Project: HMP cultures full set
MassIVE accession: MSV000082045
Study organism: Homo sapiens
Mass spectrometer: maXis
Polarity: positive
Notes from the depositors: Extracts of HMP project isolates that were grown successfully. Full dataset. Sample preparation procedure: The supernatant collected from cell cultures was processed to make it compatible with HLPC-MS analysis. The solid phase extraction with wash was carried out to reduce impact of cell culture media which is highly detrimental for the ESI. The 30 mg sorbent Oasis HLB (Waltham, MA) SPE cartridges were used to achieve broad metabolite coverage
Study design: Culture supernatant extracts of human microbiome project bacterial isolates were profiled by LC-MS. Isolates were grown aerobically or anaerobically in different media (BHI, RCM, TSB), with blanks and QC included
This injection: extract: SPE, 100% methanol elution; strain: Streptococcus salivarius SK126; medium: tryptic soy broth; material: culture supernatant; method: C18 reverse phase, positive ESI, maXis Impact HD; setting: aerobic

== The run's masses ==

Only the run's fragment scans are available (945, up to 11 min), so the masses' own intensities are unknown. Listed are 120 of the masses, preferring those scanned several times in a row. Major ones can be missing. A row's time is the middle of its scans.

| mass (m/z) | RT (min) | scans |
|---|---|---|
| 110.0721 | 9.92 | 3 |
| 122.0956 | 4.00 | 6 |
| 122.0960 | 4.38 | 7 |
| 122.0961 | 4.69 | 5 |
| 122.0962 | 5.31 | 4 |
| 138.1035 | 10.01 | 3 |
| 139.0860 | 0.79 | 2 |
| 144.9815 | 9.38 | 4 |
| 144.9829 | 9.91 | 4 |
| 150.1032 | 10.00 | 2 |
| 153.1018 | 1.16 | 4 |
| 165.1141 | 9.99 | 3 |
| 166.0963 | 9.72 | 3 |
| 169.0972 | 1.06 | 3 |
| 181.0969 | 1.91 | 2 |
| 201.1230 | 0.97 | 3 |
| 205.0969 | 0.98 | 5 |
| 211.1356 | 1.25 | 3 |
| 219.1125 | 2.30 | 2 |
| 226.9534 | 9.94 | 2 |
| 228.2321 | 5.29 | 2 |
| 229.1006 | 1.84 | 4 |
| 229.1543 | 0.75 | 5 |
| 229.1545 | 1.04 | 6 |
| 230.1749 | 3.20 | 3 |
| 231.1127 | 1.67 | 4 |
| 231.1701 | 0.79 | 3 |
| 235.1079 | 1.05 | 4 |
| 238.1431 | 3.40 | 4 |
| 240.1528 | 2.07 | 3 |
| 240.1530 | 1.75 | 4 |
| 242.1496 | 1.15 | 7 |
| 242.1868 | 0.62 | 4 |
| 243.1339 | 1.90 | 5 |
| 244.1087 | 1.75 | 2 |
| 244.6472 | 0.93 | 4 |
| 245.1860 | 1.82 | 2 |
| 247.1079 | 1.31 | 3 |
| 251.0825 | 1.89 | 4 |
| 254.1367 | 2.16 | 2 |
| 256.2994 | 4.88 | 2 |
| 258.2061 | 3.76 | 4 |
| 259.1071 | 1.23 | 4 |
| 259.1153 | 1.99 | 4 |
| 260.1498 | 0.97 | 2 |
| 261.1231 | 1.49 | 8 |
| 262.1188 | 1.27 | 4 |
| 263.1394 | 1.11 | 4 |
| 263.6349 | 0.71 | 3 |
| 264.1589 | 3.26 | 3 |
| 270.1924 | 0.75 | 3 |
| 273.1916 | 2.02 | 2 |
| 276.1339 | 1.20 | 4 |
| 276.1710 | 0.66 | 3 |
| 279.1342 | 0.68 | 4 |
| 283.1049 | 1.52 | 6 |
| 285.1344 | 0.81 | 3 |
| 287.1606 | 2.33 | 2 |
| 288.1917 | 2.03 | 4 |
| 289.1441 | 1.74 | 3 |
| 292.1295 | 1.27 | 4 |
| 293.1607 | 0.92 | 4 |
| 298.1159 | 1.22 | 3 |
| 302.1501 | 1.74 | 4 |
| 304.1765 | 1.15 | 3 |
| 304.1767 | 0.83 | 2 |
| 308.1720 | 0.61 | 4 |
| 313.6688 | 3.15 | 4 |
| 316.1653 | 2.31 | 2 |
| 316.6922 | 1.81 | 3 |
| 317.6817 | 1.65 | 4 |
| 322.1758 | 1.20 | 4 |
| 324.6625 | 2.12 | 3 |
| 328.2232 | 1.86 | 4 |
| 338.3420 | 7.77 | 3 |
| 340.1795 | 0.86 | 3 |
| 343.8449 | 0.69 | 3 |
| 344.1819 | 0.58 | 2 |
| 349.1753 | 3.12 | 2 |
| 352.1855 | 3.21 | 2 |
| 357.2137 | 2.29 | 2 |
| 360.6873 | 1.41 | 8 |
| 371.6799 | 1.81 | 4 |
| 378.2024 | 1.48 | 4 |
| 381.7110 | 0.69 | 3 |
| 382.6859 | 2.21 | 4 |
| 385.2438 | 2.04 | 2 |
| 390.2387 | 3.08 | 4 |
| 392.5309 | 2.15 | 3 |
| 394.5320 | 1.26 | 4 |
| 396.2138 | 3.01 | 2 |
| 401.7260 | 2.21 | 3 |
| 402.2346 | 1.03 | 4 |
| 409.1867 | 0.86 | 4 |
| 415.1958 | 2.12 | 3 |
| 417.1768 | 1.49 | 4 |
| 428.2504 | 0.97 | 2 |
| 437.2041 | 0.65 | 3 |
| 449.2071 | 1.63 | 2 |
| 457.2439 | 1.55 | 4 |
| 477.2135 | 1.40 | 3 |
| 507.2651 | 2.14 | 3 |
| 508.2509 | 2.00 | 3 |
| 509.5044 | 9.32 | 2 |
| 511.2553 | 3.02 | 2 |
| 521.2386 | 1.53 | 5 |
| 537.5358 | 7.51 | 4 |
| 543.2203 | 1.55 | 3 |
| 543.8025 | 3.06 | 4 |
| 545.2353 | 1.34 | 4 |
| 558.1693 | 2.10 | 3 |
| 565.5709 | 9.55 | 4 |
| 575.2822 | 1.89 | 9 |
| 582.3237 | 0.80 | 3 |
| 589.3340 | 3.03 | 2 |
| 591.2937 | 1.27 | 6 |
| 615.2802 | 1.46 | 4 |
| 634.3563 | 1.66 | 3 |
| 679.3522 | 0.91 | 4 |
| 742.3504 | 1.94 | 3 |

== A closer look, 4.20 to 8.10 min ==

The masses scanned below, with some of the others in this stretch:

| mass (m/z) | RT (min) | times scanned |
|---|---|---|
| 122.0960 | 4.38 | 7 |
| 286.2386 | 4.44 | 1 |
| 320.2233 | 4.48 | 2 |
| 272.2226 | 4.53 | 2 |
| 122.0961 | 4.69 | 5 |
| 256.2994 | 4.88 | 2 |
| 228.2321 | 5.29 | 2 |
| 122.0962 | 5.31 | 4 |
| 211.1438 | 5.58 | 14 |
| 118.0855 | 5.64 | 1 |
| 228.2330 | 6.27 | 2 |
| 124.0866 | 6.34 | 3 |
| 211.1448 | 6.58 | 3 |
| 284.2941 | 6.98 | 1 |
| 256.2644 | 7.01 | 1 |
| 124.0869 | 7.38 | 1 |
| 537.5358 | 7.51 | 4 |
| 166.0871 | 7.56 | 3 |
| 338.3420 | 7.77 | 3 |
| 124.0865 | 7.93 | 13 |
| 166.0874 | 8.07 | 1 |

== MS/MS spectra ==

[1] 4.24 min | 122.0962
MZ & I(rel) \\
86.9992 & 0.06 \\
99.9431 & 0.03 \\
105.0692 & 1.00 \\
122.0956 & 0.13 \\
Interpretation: Composition C8H12N+; not identified further.
Assigned peaks: 122.0956 = precursor; 105.0692 = C8H9+ (NH3 lost)

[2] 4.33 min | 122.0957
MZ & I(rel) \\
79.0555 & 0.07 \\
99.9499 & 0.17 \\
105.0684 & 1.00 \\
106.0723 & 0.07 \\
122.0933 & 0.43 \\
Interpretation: Composition C8H12N+; not identified further. Likely class: Benzene and substituted derivatives.
Assigned peaks: 105.0684 = C8H9+ (NH3 lost)

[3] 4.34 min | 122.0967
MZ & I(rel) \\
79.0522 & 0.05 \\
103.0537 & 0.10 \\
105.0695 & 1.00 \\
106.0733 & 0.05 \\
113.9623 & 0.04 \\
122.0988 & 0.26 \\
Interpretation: Composition C8H12N+; not identified further. Likely class: Benzene and substituted derivatives.
Assigned peaks: 105.0695 = C8H9+ (NH3 lost)

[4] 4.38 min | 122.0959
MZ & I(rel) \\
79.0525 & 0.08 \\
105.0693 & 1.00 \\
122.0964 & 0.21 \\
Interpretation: Composition C8H12N+; not identified further.
Assigned peaks: 122.0964 = precursor; 105.0693 = C8H9+ (NH3 lost)

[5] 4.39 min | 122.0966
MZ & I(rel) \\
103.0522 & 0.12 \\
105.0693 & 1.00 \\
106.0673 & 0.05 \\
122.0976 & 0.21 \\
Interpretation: Composition C8H12N+; not identified further. Likely class: Benzene and substituted derivatives.
Assigned peaks: 105.0693 = C8H9+ (NH3 lost)

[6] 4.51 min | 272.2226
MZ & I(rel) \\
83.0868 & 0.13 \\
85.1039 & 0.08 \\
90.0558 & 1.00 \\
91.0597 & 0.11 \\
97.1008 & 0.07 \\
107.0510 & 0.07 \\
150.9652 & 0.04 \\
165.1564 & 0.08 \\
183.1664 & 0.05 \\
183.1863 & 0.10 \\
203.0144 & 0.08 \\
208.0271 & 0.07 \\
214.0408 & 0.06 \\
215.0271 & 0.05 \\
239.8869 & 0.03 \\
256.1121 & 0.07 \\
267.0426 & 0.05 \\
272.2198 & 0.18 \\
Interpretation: C15H30NO3+; most likely C15H29NO3 as [M+H]+. No structure assigned. Likely class: Carboxylic acids and derivatives.
Chance of each structure for C15H29NO3 [M+H]+: 2-(dodecanoylamino)propanoic acid, CCCCCCCCCCCC(=O)NC(C)C(=O)O: 0.05; N-Dodecanoyl-N-methylglycine, CCCCCCCCCCCC(=O)N(C)CC(=O)O: 0.05; not listed: 0.90
Assigned peaks: 272.2198 = precursor; 97.1008 = C7H13+; 90.0558 = C3H8NO2+

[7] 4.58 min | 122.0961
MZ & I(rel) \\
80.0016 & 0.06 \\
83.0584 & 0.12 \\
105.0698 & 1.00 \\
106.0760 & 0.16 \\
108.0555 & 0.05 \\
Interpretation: Composition C8H12N+; not identified further.
Assigned peaks: 105.0698 = C8H9+ (NH3 lost)

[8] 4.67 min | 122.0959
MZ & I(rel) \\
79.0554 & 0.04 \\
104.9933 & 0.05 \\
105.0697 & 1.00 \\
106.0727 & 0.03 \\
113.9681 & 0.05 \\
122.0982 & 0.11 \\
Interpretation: Composition C8H12N+; not identified further.
Assigned peaks: 105.0697 = C8H9+ (NH3 lost)

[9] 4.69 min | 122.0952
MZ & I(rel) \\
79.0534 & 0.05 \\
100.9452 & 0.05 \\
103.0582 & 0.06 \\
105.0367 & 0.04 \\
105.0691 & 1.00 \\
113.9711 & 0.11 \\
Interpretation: Composition C8H12N+; not identified further.
Assigned peaks: 105.0691 = C8H9+ (NH3 lost); 79.0534 = C6H7+ (C2H5N lost)

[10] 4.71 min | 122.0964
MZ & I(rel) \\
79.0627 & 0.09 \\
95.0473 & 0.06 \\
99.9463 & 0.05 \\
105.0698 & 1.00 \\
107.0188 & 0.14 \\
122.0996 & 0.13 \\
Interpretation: Composition C8H12N+; not identified further.
Assigned peaks: 105.0698 = C8H9+ (NH3 lost)

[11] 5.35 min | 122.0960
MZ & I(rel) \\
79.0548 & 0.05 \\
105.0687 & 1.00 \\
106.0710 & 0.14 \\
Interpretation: Composition C8H12N+; not identified further. Likely class: Benzene and substituted derivatives.
Assigned peaks: 105.0687 = C8H9+ (NH3 lost); 79.0548 = C6H7+ (C2H5N lost)

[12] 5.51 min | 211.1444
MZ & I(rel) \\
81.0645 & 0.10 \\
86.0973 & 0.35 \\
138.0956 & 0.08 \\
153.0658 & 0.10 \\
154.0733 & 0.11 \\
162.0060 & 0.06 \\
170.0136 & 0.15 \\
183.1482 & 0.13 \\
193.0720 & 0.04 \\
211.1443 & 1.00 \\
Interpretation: C11H19N2O2+; most likely C11H18N2O2 as [M+H]+. No structure assigned.
Chance of each structure for C11H18N2O2 [M+H]+: Cyclo(proline-leucine), CC(C)CC1NC(=O)C2CCCN2C1=O: 0.34; not listed: 0.66
Assigned peaks: 211.1443 = precursor; 183.1482 = C10H19N2O+ (CO lost); 154.0733 = C7H10N2O2+•; 153.0658 = C7H9N2O2+ (C4H10 lost); 86.0973 = C5H12N+

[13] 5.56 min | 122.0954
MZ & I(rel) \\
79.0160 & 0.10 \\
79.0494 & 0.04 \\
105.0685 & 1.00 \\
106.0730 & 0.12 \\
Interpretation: Composition C8H12N+; not identified further.
Assigned peaks: 105.0685 = C8H9+ (NH3 lost)

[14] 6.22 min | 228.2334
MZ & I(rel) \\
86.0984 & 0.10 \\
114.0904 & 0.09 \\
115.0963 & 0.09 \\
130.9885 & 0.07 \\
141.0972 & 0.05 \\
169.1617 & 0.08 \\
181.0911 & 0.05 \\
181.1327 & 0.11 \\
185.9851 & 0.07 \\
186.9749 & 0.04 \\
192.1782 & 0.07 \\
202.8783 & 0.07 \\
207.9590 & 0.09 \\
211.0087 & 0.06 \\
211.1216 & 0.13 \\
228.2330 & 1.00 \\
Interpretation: Ion formula probably C14H30NO+. A better scan would help confirm this.

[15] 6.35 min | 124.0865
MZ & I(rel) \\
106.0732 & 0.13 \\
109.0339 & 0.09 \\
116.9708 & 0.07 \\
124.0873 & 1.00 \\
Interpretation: Ion formula probably C6H10N3+.

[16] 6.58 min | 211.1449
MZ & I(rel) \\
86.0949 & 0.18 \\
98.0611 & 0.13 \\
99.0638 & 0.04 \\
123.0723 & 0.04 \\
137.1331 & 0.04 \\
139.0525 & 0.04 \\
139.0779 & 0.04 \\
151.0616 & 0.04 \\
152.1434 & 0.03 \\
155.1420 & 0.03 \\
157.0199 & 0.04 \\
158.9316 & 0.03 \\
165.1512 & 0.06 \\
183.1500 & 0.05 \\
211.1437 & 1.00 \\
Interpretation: Ion formula probably C11H19N2O2+.

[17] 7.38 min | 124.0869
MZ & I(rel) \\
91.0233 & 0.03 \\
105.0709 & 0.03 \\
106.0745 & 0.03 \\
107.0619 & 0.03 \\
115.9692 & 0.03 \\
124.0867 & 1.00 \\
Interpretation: C6H10N3+; most likely C6H9N3 as [M+H]+. No structure assigned.

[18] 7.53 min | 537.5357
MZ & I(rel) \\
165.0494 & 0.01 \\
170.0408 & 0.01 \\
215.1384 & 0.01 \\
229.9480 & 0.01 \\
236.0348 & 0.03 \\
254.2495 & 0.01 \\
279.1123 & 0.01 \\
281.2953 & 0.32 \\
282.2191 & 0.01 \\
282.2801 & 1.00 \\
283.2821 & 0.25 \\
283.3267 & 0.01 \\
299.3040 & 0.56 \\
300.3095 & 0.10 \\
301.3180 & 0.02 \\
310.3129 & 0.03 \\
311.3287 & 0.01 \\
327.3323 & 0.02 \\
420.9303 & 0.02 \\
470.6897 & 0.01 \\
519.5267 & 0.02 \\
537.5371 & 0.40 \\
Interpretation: Composition C34H69N2O2+; not identified further. A better scan would help confirm this.

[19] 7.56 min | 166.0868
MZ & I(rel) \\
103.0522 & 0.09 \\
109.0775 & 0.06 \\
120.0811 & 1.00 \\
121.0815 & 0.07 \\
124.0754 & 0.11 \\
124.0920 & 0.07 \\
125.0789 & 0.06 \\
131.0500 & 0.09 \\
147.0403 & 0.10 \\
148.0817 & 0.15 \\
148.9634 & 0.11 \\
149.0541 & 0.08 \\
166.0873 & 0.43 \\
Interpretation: Composition C9H12NO2+; not identified further.
Chance of each structure: Cinnamic acid, O=C(O)C=Cc1ccccc1 as [M+NH4]+: 0.22; Phenylalanine, NC(Cc1ccccc1)C(=O)O as [M+H]+: 0.11; not listed: 0.67
Assigned peaks: 166.0873 = precursor; 124.0754 = C7H10NO+ (C2H2O lost); 120.0811 = C8H10N+ (CH2O2 lost)

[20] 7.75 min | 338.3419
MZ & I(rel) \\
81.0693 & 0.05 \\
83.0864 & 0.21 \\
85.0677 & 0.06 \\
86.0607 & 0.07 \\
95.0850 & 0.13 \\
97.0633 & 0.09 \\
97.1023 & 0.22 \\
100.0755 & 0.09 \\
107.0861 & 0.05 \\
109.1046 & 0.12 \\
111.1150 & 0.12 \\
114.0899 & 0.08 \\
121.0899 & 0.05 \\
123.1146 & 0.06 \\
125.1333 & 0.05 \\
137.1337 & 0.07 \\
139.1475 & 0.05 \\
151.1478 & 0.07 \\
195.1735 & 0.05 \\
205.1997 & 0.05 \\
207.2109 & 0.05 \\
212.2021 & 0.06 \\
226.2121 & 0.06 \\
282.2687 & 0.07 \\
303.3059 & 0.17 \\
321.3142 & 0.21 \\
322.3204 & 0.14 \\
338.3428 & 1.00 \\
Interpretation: Composition C22H44NO+; not identified further. A better scan would help confirm this.

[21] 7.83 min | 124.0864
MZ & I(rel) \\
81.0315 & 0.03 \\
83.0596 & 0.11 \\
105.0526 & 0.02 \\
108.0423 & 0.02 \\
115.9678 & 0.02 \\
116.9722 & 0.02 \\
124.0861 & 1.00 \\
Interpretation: Ion formula probably C6H10N3+.
Assigned peaks: 124.0861 = precursor; 83.0596 = C4H7N2+ (C2H3N lost); 81.0315 = C3H3N3+•

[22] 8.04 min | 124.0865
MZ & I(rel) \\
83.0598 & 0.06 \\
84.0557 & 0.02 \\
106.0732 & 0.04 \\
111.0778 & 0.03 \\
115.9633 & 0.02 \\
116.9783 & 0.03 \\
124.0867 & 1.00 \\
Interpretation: Composition C6H10N3+; not identified further.
Assigned peaks: 124.0867 = precursor; 84.0557 = C3H6N3+ (C3H4 lost); 83.0598 = C4H7N2+ (C2H3N lost)

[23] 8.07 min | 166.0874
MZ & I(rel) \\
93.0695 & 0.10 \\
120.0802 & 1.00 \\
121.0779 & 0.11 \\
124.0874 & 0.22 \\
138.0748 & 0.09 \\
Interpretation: Fragments with one fitting formula: 120.0802 C8H10N+, 93.0695 C7H9+. Often a marker: 120.0802 (phenylalanine immonium); isomers are possible. Tentative formulas, best first: C9H12NO2+ 0.32.

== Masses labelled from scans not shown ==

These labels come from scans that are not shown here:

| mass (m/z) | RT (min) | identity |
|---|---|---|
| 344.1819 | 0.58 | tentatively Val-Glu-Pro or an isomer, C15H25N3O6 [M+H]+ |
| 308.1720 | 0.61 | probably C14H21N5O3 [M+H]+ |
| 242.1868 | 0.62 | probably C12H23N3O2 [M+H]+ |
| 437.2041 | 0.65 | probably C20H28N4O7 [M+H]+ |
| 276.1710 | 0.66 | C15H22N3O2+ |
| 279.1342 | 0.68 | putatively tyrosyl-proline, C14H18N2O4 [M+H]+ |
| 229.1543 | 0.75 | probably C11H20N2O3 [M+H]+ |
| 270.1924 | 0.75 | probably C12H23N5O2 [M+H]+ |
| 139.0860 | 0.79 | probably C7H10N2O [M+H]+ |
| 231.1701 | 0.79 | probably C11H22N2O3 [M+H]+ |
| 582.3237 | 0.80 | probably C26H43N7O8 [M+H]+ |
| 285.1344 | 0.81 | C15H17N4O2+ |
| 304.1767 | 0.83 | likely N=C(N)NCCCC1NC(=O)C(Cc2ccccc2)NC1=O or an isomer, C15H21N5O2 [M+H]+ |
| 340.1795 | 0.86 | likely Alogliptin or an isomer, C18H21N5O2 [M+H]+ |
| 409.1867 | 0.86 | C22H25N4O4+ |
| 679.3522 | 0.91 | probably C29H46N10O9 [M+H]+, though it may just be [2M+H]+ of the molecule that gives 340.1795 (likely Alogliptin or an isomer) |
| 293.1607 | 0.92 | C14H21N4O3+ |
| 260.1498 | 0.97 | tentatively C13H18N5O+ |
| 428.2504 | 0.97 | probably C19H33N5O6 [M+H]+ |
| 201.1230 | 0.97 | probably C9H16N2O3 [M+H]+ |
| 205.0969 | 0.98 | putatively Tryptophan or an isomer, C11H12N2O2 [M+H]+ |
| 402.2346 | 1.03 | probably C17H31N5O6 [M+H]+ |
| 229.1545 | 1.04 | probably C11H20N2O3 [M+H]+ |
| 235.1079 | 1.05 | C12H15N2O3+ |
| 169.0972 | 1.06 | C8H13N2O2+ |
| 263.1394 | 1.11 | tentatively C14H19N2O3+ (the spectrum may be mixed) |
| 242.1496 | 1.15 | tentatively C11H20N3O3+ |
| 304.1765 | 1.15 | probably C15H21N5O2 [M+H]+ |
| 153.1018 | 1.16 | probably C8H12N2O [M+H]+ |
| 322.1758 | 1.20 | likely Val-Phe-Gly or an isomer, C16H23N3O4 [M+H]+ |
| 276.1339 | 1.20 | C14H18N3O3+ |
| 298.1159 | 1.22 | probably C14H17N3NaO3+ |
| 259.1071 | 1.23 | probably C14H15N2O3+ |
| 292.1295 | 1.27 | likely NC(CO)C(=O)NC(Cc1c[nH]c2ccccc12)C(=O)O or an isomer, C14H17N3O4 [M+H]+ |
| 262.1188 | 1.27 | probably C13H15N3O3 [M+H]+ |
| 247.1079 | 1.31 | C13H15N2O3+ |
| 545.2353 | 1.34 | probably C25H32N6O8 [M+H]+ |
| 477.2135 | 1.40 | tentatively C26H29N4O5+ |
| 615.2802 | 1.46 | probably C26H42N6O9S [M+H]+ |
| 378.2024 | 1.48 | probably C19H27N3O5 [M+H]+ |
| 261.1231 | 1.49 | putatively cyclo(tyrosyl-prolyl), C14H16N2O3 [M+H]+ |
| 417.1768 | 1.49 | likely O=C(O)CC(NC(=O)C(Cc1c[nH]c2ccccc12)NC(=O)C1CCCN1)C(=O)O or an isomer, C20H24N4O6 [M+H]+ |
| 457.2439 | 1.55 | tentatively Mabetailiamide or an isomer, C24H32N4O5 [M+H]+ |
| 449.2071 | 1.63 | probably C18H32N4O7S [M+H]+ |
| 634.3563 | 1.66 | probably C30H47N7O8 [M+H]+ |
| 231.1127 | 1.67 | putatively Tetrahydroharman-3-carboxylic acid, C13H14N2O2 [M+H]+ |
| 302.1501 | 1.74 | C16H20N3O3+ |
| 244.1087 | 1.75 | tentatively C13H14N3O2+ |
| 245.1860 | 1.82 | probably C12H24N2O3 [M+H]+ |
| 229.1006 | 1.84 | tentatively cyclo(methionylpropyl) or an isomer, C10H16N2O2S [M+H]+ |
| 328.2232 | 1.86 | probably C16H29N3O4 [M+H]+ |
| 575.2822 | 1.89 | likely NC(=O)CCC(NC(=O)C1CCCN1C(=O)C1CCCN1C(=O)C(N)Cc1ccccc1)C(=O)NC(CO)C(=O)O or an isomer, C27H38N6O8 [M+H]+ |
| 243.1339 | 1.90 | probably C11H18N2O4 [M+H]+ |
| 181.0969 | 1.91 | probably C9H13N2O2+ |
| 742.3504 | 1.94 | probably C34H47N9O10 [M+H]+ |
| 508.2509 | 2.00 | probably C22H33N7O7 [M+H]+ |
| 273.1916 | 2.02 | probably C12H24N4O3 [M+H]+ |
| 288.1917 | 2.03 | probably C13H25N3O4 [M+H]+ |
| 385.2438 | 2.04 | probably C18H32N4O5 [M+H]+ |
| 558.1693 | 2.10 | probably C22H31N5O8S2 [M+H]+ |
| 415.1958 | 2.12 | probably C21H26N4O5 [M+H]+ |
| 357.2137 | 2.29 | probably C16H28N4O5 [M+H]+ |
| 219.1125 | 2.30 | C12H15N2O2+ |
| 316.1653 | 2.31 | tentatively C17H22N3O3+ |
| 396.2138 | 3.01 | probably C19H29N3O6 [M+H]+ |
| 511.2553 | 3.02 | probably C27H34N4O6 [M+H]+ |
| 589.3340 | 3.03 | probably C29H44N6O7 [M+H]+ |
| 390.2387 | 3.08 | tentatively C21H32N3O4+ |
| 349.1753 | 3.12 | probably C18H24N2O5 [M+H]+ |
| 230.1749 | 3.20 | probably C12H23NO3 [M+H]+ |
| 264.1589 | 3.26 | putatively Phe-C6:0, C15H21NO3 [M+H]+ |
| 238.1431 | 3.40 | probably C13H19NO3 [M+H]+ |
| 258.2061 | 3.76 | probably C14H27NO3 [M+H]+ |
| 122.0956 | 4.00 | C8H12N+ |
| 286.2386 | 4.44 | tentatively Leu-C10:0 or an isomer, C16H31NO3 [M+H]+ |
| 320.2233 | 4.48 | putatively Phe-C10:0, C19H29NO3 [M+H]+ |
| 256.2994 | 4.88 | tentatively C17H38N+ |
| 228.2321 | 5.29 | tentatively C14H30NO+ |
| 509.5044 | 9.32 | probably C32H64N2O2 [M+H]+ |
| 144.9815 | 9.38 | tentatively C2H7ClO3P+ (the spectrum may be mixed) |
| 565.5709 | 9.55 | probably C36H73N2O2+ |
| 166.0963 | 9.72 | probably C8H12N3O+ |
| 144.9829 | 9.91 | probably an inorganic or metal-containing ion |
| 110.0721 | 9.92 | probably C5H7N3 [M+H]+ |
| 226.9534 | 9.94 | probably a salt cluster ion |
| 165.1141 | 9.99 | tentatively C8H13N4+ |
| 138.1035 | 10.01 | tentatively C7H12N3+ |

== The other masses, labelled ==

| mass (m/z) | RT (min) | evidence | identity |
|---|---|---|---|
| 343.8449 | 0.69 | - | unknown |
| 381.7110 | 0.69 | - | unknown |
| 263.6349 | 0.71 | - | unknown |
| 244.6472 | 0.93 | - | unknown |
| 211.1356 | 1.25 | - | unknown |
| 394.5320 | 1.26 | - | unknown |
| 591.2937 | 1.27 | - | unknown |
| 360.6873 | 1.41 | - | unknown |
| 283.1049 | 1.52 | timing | probably [M+Na]+ of the molecule that gives 261.1231 (putatively cyclo(tyrosyl-prolyl)) |
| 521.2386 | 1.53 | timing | probably [2M+H]+ of the molecule that gives 261.1231 (putatively cyclo(tyrosyl-prolyl)) |
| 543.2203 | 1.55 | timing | probably [2M+Na]+ of the molecule that gives 261.1231 (putatively cyclo(tyrosyl-prolyl)) |
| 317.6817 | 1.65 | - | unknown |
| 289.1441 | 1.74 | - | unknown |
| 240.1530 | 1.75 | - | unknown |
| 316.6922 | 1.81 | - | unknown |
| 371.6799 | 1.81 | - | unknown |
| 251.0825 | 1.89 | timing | probably [M+Na]+ of the molecule that gives 229.1006 (tentatively cyclo(methionylpropyl) or an isomer) |
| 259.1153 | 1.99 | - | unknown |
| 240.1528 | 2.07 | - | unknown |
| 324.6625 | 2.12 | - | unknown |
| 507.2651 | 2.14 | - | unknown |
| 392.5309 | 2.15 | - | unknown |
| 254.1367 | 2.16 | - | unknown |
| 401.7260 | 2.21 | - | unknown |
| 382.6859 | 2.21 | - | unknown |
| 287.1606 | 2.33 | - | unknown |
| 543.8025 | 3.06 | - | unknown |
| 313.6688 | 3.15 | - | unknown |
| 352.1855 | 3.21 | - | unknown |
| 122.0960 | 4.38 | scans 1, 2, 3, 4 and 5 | C8H12N+ |
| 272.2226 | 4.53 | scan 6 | probably C15H29NO3 [M+H]+ |
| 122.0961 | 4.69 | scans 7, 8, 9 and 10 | C8H12N+ |
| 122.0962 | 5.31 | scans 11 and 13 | C8H12N+ |
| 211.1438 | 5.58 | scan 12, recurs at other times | probably C11H18N2O2 [M+H]+ (perhaps background, or a peak's tail) |
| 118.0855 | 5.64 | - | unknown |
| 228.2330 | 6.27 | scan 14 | tentatively C14H30NO+ |
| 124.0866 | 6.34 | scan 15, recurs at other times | tentatively C6H10N3+ (perhaps background, or a peak's tail) |
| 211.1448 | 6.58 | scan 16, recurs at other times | tentatively C11H19N2O2+ (perhaps background, or a peak's tail) |
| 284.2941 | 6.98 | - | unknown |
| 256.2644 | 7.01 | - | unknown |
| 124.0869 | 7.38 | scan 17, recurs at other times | probably C6H9N3 [M+H]+ (perhaps background, or a peak's tail) |
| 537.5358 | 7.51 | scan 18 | probably C34H69N2O2+ |
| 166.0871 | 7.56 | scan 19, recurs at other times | C9H12NO2+ (perhaps background, or a peak's tail) |
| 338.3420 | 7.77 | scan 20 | probably C22H44NO+ |
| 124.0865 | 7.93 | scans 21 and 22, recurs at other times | tentatively C6H10N3+ (perhaps background, or a peak's tail) |
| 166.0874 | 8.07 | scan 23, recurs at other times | unknown (perhaps background, or a peak's tail) |
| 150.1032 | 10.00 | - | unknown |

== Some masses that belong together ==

- At 1.49 min, 4 masses probably come from one molecule, putatively cyclo(tyrosyl-prolyl) (C14H16N2O3): 261.1231 [M+H]+, 283.1049 [M+Na]+, 521.2386 [2M+H]+ and 543.2203 [2M+Na]+.
- At 1.84 min, 2 masses probably come from one molecule, tentatively cyclo(methionylpropyl) or an isomer (C10H16N2O2S): 229.1006 [M+H]+ and 251.0825 [M+Na]+.